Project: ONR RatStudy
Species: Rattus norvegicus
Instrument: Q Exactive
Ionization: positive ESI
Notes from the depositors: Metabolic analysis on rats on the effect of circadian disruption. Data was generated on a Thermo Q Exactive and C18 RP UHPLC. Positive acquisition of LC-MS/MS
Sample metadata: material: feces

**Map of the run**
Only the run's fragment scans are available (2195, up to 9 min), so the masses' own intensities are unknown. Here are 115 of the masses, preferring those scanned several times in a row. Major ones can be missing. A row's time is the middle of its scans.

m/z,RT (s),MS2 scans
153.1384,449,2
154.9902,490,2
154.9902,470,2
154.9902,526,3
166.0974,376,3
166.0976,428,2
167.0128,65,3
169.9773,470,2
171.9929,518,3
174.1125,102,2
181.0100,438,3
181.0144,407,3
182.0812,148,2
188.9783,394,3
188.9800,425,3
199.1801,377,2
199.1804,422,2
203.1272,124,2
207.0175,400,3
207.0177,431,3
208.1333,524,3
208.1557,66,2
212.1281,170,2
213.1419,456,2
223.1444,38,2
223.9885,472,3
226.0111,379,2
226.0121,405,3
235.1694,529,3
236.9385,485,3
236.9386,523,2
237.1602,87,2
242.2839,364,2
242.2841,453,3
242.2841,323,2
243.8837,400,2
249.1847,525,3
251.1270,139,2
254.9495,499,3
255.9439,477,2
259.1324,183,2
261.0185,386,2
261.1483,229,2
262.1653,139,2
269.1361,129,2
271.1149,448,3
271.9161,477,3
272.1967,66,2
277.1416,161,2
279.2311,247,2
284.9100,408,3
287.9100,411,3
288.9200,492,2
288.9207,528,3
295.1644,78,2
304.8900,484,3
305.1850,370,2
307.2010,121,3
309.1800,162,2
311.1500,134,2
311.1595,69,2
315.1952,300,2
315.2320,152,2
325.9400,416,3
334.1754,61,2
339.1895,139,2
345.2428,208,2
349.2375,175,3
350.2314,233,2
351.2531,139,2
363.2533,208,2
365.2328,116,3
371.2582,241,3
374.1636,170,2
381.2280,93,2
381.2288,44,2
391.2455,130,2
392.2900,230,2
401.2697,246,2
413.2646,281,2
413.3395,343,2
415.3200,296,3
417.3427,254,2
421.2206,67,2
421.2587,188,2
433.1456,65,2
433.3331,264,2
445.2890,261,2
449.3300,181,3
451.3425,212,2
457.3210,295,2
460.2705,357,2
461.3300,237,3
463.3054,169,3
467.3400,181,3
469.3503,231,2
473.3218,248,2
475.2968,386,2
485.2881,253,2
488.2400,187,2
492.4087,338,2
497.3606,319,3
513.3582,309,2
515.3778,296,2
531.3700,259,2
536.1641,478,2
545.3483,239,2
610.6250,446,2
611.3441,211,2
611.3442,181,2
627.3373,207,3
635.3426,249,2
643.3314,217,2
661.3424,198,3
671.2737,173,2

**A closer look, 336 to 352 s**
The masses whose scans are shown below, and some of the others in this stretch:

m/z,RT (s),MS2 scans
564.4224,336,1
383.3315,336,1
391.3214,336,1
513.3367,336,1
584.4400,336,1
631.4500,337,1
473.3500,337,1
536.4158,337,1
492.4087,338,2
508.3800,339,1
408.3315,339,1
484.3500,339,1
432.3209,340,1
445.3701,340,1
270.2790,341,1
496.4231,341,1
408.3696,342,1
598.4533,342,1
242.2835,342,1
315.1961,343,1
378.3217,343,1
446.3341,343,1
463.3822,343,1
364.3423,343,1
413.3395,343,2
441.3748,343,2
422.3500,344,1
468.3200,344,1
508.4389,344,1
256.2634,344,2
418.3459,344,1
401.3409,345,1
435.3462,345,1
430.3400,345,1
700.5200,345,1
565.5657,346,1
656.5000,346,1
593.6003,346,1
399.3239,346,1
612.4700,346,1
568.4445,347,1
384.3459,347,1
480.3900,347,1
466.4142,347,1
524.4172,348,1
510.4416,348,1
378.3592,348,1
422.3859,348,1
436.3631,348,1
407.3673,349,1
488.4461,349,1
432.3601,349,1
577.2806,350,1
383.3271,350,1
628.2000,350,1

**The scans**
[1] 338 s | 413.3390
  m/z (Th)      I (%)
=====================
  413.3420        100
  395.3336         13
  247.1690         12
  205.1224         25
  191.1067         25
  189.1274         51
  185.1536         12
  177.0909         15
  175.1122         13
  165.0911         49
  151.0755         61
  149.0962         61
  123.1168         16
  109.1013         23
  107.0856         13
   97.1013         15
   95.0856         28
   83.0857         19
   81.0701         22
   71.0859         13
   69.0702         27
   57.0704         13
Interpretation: Low-mass fragments fit 123.1168 C9H15+, 109.1013 C8H13+, 107.0856 C8H11+, 97.1013 C7H13+, 95.0856 C7H11+, 83.0857 C6H11+, 81.0701 C6H9+, 71.0859 C5H11+, 69.0702 C5H9+, 57.0704 C4H9+. Formula: undetermined. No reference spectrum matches.

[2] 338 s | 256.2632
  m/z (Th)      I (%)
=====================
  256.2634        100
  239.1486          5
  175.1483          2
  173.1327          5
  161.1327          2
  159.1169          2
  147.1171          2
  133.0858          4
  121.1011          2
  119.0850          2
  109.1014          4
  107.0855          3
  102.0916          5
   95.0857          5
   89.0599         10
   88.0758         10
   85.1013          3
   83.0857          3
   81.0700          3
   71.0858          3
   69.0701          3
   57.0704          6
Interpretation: The ion is C16H34NO+.
Assigned peaks:
256.2634: C16H34NO+ (precursor)
109.1014: C8H13+
107.0855: C8H11+
102.0916: C5H12NO+
95.0857: C7H11+
88.0758: C4H10NO+
85.1013: C6H13+
83.0857: C6H11+
81.0700: C6H9+
71.0858: C5H11+
69.0701: C5H9+
57.0704: C4H9+

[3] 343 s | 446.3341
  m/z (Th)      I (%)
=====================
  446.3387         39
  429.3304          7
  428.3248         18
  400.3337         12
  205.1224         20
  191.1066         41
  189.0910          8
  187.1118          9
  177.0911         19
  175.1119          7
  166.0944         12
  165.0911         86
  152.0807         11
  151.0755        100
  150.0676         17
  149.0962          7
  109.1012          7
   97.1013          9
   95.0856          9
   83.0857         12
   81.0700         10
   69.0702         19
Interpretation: Neutral losses: H2O to 428.3248. Low-mass fragments fit 109.1012 C8H13+, 97.1013 C7H13+, 95.0856 C7H11+, 83.0857 C6H11+, 81.0700 C6H9+, 69.0702 C5H9+. Formula: undetermined. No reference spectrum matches.

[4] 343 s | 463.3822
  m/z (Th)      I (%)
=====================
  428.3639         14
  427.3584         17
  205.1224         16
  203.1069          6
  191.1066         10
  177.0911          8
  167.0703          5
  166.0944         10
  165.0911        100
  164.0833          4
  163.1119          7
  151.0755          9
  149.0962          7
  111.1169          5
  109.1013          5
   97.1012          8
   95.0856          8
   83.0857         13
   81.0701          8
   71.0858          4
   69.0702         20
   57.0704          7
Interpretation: Low-mass fragments fit 109.1013 C8H13+, 97.1012 C7H13+, 95.0856 C7H11+, 83.0857 C6H11+, 81.0701 C6H9+, 69.0702 C5H9+, 57.0704 C4H9+. Formula: undetermined. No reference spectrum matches.

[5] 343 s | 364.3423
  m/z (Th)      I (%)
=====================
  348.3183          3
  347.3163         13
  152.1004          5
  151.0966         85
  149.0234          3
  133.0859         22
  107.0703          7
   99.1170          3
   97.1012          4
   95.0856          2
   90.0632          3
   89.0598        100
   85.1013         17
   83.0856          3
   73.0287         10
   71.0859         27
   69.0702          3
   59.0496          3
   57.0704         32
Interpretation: Likely 2-[2-(2-tetradecoxyethoxy)ethoxy]ethanol, CCCCCCCCCCCCCCOCCOCCOCCO or a close isomer (C20H42O4, [M+NH4]+). Class: Organooxygen compounds.
Assigned peaks:
347.3163: C20H43O4+ loss of NH3
151.0966: C6H15O4+
107.0703: C4H11O3+
85.1013: C6H13+
73.0287: C3H5O2+
71.0859: C5H11+
57.0704: C4H9+

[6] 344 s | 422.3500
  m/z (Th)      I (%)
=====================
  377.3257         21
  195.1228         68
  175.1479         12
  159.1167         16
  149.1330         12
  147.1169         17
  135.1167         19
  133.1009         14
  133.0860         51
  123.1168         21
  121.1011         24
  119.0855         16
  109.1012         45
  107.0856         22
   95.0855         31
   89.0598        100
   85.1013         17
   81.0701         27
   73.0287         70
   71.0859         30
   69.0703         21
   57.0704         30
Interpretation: Likely formula C22H44O6 ([M+NH4]+, ion C22H48NO6+). This scan alone may not settle the call.
Assigned peaks:
377.3257: C21H45O5+ loss of CH3NO
195.1228: C8H19O5+
175.1479: C13H19+
159.1167: C12H15+
149.1330: C11H17+
147.1169: C11H15+
135.1167: C10H15+
133.1009: C10H13+
123.1168: C9H15+
119.0855: C9H11+
109.1012: C8H13+
107.0856: C8H11+
95.0855: C7H11+
85.1013: C6H13+
81.0701: C6H9+
73.0287: C3H5O2+
71.0859: C5H11+
69.0703: C5H9+
57.0704: C4H9+

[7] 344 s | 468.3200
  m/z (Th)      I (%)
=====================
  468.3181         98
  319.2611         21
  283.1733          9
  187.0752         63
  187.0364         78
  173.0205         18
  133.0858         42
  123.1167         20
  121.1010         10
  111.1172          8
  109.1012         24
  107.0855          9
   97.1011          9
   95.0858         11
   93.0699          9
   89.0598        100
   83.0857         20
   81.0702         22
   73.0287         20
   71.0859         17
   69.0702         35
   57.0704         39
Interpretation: Low-mass fragments fit 123.1167 C9H15+, 111.1172 C8H15+, 109.1012 C8H13+, 107.0855 C8H11+, 97.1011 C7H13+, 95.0858 C7H11+, 93.0699 C7H9+, 89.0598 C4H9O2+, 83.0857 C6H11+, 81.0702 C6H9+, 73.0287 C3H5O2+, 71.0859 C5H11+, 69.0702 C5H9+, 57.0704 C4H9+. Commonly read as 89.0598 (polyethylene glycol unit), though other structures fit. Formula: undetermined. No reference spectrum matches.

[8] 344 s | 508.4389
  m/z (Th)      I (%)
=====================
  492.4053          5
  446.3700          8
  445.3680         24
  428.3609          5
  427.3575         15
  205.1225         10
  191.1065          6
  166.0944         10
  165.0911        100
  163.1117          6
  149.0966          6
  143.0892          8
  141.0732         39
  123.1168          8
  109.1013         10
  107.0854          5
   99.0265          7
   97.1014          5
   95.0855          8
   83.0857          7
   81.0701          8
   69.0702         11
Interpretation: Tentative composition C31H58NO4+. This scan alone may not settle the call.
Assigned peaks:
492.4053: C30H54NO4+ loss of CH4
445.3680: C29H49O3+
427.3575: C29H47O2+
205.1225: C13H17O2+
191.1065: C12H15O2+
165.0911: C10H13O2+
163.1117: C11H15O+
149.0966: C10H13O+
123.1168: C9H15+
109.1013: C8H13+
107.0854: C8H11+
97.1014: C7H13+
95.0855: C7H11+
83.0857: C6H11+
81.0701: C6H9+
69.0702: C5H9+

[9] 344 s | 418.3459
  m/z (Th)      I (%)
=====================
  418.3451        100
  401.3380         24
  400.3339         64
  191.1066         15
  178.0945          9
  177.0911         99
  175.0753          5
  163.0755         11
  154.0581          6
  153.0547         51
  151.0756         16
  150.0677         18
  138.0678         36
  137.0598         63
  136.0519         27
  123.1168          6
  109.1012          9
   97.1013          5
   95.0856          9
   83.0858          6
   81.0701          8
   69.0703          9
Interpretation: Neutral losses: H2O to 400.3339. Low-mass fragments fit 123.1168 C9H15+, 109.1012 C8H13+, 97.1013 C7H13+, 95.0856 C7H11+, 83.0858 C6H11+, 81.0701 C6H9+, 69.0703 C5H9+. Formula: undetermined. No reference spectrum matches.

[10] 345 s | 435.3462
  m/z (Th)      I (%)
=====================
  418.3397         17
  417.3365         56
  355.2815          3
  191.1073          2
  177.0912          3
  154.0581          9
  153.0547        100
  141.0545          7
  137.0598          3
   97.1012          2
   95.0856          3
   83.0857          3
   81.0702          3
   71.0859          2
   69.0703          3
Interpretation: The ion is C27H47O4+.
Assigned peaks:
417.3365: C27H45O3+ loss of H2O
153.0547: C8H9O3+
141.0545: C7H9O3+

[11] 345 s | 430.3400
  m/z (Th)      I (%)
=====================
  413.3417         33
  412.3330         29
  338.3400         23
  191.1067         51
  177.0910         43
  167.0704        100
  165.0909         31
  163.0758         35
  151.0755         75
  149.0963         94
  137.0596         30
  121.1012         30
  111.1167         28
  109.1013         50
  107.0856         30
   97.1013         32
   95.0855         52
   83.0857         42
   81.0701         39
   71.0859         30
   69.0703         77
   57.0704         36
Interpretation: Tentative composition C28H45O3+. The selected precursor is its M+1 isotope peak.

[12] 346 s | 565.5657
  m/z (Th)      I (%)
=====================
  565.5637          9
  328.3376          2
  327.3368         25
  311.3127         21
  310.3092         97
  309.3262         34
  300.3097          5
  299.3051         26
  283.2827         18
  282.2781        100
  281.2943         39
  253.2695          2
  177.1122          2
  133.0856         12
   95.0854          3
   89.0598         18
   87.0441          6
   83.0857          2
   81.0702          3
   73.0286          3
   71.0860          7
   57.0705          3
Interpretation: Likely N-[2-(hexadecanoylamino)ethyl]octadecanamide, CCCCCCCCCCCCCCCCCC(=O)NCCNC(=O)CCCCCCCCCCCCCCC or a close isomer (C36H72N2O2, [M+H]+).
Assigned peaks:
565.5637: C36H73N2O2+ (precursor)
327.3368: C20H43N2O+
310.3092: C20H40NO+
309.3262: C20H41N2+
299.3051: C18H39N2O+
282.2781: C18H36NO+
281.2943: C18H37N2+
87.0441: C4H7O2+
71.0860: C5H11+

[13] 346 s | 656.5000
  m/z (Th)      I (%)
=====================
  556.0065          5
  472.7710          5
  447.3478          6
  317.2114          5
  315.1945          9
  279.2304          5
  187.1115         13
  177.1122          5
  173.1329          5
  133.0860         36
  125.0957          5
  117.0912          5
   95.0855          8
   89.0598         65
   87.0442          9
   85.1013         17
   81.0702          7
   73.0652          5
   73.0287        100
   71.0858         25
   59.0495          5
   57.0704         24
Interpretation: Low-mass fragments fit 95.0855 C7H11+, 89.0598 C4H9O2+, 87.0442 C4H7O2+, 85.1013 C6H13+, 81.0702 C6H9+, 73.0287 C3H5O2+, 71.0858 C5H11+, 57.0704 C4H9+. Commonly read as 89.0598 (polyethylene glycol unit), though other structures fit. Formula: undetermined. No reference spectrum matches.

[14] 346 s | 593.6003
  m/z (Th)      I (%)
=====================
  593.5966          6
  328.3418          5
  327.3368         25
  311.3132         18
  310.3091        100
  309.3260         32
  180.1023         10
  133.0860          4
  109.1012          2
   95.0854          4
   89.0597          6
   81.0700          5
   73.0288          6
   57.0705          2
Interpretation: Likely CCCCCCCCCCCCCCCCCC(=O)NCCNC(=O)CCCCCCCCCCCCCCCCC or a close isomer (C38H76N2O2, [M+H]+). Class: Fatty Acyls.
Assigned peaks:
593.5966: C38H77N2O2+ (precursor)
327.3368: C20H43N2O+
310.3091: C20H40NO+
309.3260: C20H41N2+
95.0854: C7H11+
81.0700: C6H9+
73.0288: C3H5O2+

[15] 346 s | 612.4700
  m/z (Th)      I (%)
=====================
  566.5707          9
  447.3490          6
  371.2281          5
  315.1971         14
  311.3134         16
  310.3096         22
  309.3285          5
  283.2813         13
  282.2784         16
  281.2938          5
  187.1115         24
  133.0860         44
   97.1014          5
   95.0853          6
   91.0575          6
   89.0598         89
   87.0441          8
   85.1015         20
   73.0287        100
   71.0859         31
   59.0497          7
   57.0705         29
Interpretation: The ion is C31H66NO10+. This scan alone may not settle the call.
Assigned peaks:
371.2281: C16H35O9+
315.1971: C20H27O3+
310.3096: C20H40NO+
282.2784: C18H36NO+
187.1115: C13H15O+
133.0860: C6H13O3+
97.1014: C7H13+
95.0853: C7H11+
89.0598: C4H9O2+
87.0441: C4H7O2+
85.1015: C6H13+
73.0287: C3H5O2+
71.0859: C5H11+
59.0497: C3H7O+
57.0705: C4H9+

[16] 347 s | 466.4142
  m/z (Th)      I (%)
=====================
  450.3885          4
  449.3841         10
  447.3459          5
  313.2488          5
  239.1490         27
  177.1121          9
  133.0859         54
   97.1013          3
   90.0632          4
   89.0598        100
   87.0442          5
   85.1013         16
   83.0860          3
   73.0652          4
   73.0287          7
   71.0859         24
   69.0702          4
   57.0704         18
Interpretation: Low-mass fragments fit 89.0598 C4H9O2+, 85.1013 C6H13+, 73.0287 C3H5O2+, 71.0859 C5H11+, 57.0704 C4H9+. Commonly read as 89.0598 (polyethylene glycol unit), though other structures fit. Formula: undetermined. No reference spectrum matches.

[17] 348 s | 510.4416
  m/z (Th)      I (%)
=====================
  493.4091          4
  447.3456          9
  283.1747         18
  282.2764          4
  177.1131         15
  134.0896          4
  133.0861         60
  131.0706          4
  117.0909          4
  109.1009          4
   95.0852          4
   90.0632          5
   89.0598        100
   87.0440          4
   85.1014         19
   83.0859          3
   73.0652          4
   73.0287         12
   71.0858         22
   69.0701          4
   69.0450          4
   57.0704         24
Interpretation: Low-mass fragments fit 89.0598 C4H9O2+, 85.1014 C6H13+, 73.0287 C3H5O2+, 71.0858 C5H11+, 57.0704 C4H9+. Commonly read as 89.0598 (polyethylene glycol unit), though other structures fit. Formula: undetermined. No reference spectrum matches.

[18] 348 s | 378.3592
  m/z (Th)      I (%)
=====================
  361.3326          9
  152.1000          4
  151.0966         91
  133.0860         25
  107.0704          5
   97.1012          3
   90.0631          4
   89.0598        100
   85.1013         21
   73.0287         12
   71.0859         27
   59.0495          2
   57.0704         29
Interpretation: Likely 2-[2-(2-pentadecoxyethoxy)ethoxy]ethanol, CCCCCCCCCCCCCCCOCCOCCOCCO or a close isomer (C21H44O4, [M+NH4]+). Class: Organooxygen compounds.
Assigned peaks:
361.3326: C21H45O4+ loss of NH3
151.0966: C6H15O4+
107.0704: C4H11O3+
85.1013: C6H13+
73.0287: C3H5O2+
71.0859: C5H11+
57.0704: C4H9+

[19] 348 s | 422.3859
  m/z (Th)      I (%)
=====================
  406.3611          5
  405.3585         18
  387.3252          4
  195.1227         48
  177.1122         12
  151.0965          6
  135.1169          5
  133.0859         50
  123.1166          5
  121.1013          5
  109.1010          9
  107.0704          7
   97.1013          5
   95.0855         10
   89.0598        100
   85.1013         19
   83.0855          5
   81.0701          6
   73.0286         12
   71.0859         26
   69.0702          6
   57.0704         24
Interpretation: Likely formula C23H48O5 ([M+NH4]+, ion C23H52NO5+). This scan alone may not settle the call.
Assigned peaks:
405.3585: C23H49O5+ loss of NH3
195.1227: C8H19O5+
151.0965: C6H15O4+
135.1169: C10H15+
123.1166: C9H15+
109.1010: C8H13+
107.0704: C4H11O3+
97.1013: C7H13+
95.0855: C7H11+
85.1013: C6H13+
83.0855: C6H11+
81.0701: C6H9+
73.0286: C3H5O2+
71.0859: C5H11+
69.0702: C5H9+
57.0704: C4H9+
Structure candidates for C23H48O5 [M+NH4]+, most likely first:
2-[2-[2-(2-pentadecoxyethoxy)ethoxy]ethoxy]ethanol, CCCCCCCCCCCCCCCOCCOCCOCCOCCO (0.34)
none of these (0.66)

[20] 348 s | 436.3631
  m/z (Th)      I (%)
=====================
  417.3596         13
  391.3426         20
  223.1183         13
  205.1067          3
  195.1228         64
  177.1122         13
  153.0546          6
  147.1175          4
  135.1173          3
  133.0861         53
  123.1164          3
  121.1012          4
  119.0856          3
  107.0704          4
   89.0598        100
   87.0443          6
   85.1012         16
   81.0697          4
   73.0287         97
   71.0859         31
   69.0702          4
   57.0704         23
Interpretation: Likely formula C23H46O6 ([M+NH4]+, ion C23H50NO6+). Class: Carboxylic acids and derivatives.
Assigned peaks:
391.3426: C22H47O5+ loss of CH3NO
223.1183: C9H19O6+
195.1228: C8H19O5+
153.0546: C8H9O3+
87.0443: C4H7O2+
85.1012: C6H13+
81.0697: C6H9+
73.0287: C3H5O2+
71.0859: C5H11+
69.0702: C5H9+
57.0704: C4H9+
Structure candidates for C23H46O6 [M+NH4]+, most likely first:
CCCCCCCCCCCCCCOCCOCCOCCOCCOC=O (in silico) (0.21)
none of these (0.79)

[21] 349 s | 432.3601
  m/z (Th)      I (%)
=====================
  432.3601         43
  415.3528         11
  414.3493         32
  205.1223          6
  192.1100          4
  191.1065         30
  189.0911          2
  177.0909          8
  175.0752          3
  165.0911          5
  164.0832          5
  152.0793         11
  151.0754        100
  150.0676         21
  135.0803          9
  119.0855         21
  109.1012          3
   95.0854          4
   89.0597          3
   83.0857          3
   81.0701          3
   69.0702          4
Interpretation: Neutral losses: H2O to 414.3493. Ranked ion formulas (unconfirmed): C26H46N3O2+, score 0.57. The first would be C26H45N3O2 as [M+H]+. If C26H46N3O2+: fragments: 414.3493 C26H44N3O+, 205.1223 C13H17O2+, 191.1065 C12H15O2+, 177.0909 C11H13O2+, 165.0911 C10H13O2+, 151.0754 C9H11O2+, 135.0803 C9H11O+, 119.0855 C9H11+. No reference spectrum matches.

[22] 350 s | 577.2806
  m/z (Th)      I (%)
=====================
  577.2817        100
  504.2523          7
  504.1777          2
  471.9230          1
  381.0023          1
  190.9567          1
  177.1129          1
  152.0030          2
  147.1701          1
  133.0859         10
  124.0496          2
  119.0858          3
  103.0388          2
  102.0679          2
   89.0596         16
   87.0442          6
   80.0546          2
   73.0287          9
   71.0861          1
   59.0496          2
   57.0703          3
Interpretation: Low-mass fragments fit 119.0858 C9H11+, 103.0388 C4H7O3+, 89.0596 C4H9O2+, 87.0442 C4H7O2+, 73.0287 C3H5O2+, 71.0861 C5H11+, 59.0496 C3H7O+, 57.0703 C4H9+. Commonly read as 89.0596 (polyethylene glycol unit), though other structures fit. Ranked ion formulas (unconfirmed): C34H41O8+, score 0.27. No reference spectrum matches.

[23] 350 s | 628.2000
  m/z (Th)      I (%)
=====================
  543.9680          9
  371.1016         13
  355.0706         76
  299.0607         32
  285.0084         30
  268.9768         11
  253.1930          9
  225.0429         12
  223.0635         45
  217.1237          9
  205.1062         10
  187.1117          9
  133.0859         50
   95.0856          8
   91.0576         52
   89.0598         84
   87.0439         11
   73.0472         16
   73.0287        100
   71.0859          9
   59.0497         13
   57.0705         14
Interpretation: Likely siloxane background ion. This scan alone may not settle the call.

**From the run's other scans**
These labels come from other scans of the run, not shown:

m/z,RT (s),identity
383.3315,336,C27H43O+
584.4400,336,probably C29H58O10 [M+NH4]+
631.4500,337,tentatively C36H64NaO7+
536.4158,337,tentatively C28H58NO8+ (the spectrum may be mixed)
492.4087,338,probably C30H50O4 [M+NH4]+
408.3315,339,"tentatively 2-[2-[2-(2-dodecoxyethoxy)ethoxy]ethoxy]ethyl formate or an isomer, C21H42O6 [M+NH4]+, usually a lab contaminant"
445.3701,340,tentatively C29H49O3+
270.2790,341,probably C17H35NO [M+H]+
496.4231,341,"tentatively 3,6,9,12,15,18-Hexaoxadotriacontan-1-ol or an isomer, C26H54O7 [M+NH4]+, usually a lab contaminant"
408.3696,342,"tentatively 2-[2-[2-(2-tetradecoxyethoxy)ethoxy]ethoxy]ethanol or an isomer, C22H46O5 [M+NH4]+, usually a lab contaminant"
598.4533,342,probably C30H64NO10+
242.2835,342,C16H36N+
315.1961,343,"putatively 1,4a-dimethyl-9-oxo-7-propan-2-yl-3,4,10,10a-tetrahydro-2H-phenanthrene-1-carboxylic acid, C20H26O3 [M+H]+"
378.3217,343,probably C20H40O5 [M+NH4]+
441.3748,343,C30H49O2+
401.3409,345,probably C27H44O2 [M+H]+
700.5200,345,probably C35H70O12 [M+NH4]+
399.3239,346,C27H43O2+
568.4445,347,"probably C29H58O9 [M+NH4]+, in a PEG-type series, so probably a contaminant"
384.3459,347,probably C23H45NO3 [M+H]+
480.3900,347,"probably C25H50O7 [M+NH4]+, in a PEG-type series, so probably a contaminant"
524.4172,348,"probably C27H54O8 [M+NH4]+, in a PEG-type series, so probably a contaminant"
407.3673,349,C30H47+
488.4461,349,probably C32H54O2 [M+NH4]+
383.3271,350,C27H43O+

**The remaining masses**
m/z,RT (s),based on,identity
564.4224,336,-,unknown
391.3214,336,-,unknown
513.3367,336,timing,probably [M+K]+ of the molecule that gives 492.4087 (C30H50O4)
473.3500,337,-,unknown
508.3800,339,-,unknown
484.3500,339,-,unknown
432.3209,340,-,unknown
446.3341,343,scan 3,unknown
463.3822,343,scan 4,unknown
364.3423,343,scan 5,"likely 2-[2-(2-tetradecoxyethoxy)ethoxy]ethanol or an isomer, C20H42O4 [M+NH4]+, usually a lab contaminant"
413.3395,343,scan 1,unknown
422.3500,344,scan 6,probably C22H44O6 [M+NH4]+
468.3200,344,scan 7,unknown
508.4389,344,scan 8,tentatively C31H58NO4+
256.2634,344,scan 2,C16H34NO+
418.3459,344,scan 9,unknown
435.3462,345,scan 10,C27H47O4+
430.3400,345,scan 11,perhaps an isotope peak of C28H45O3+
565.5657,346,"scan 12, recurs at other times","likely N-[2-(hexadecanoylamino)ethyl]octadecanamide or an isomer, C36H72N2O2 [M+H]+, usually a lab contaminant (perhaps background, or a peak's tail)"
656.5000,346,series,"probably a PEG-type polymer or detergent, in a series with steps of C2H4O"
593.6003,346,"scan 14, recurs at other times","likely CCCCCCCCCCCCCCCCCC(=O)NCCNC(=O)CCCCCCCCCCCCCCCCC or an isomer, C38H76N2O2 [M+H]+, usually a lab contaminant (perhaps background, or a peak's tail)"
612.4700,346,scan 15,"probably C31H66NO10+, in a PEG-type series, so probably a contaminant"
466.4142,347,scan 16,unknown
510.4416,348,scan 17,unknown
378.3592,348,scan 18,"likely 2-[2-(2-pentadecoxyethoxy)ethoxy]ethanol or an isomer, C21H44O4 [M+NH4]+, usually a lab contaminant"
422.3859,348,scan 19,probably C23H48O5 [M+NH4]+
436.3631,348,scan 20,"probably C23H46O6 [M+NH4]+, in a PEG-type series, so probably a contaminant"
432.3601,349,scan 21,unknown
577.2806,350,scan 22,unknown
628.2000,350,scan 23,probably a siloxane background ion

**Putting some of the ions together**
- At 338 s, 2 masses probably come from one molecule, C30H50O4: 492.4087 [M+NH4]+ and 513.3367 [M+K]+.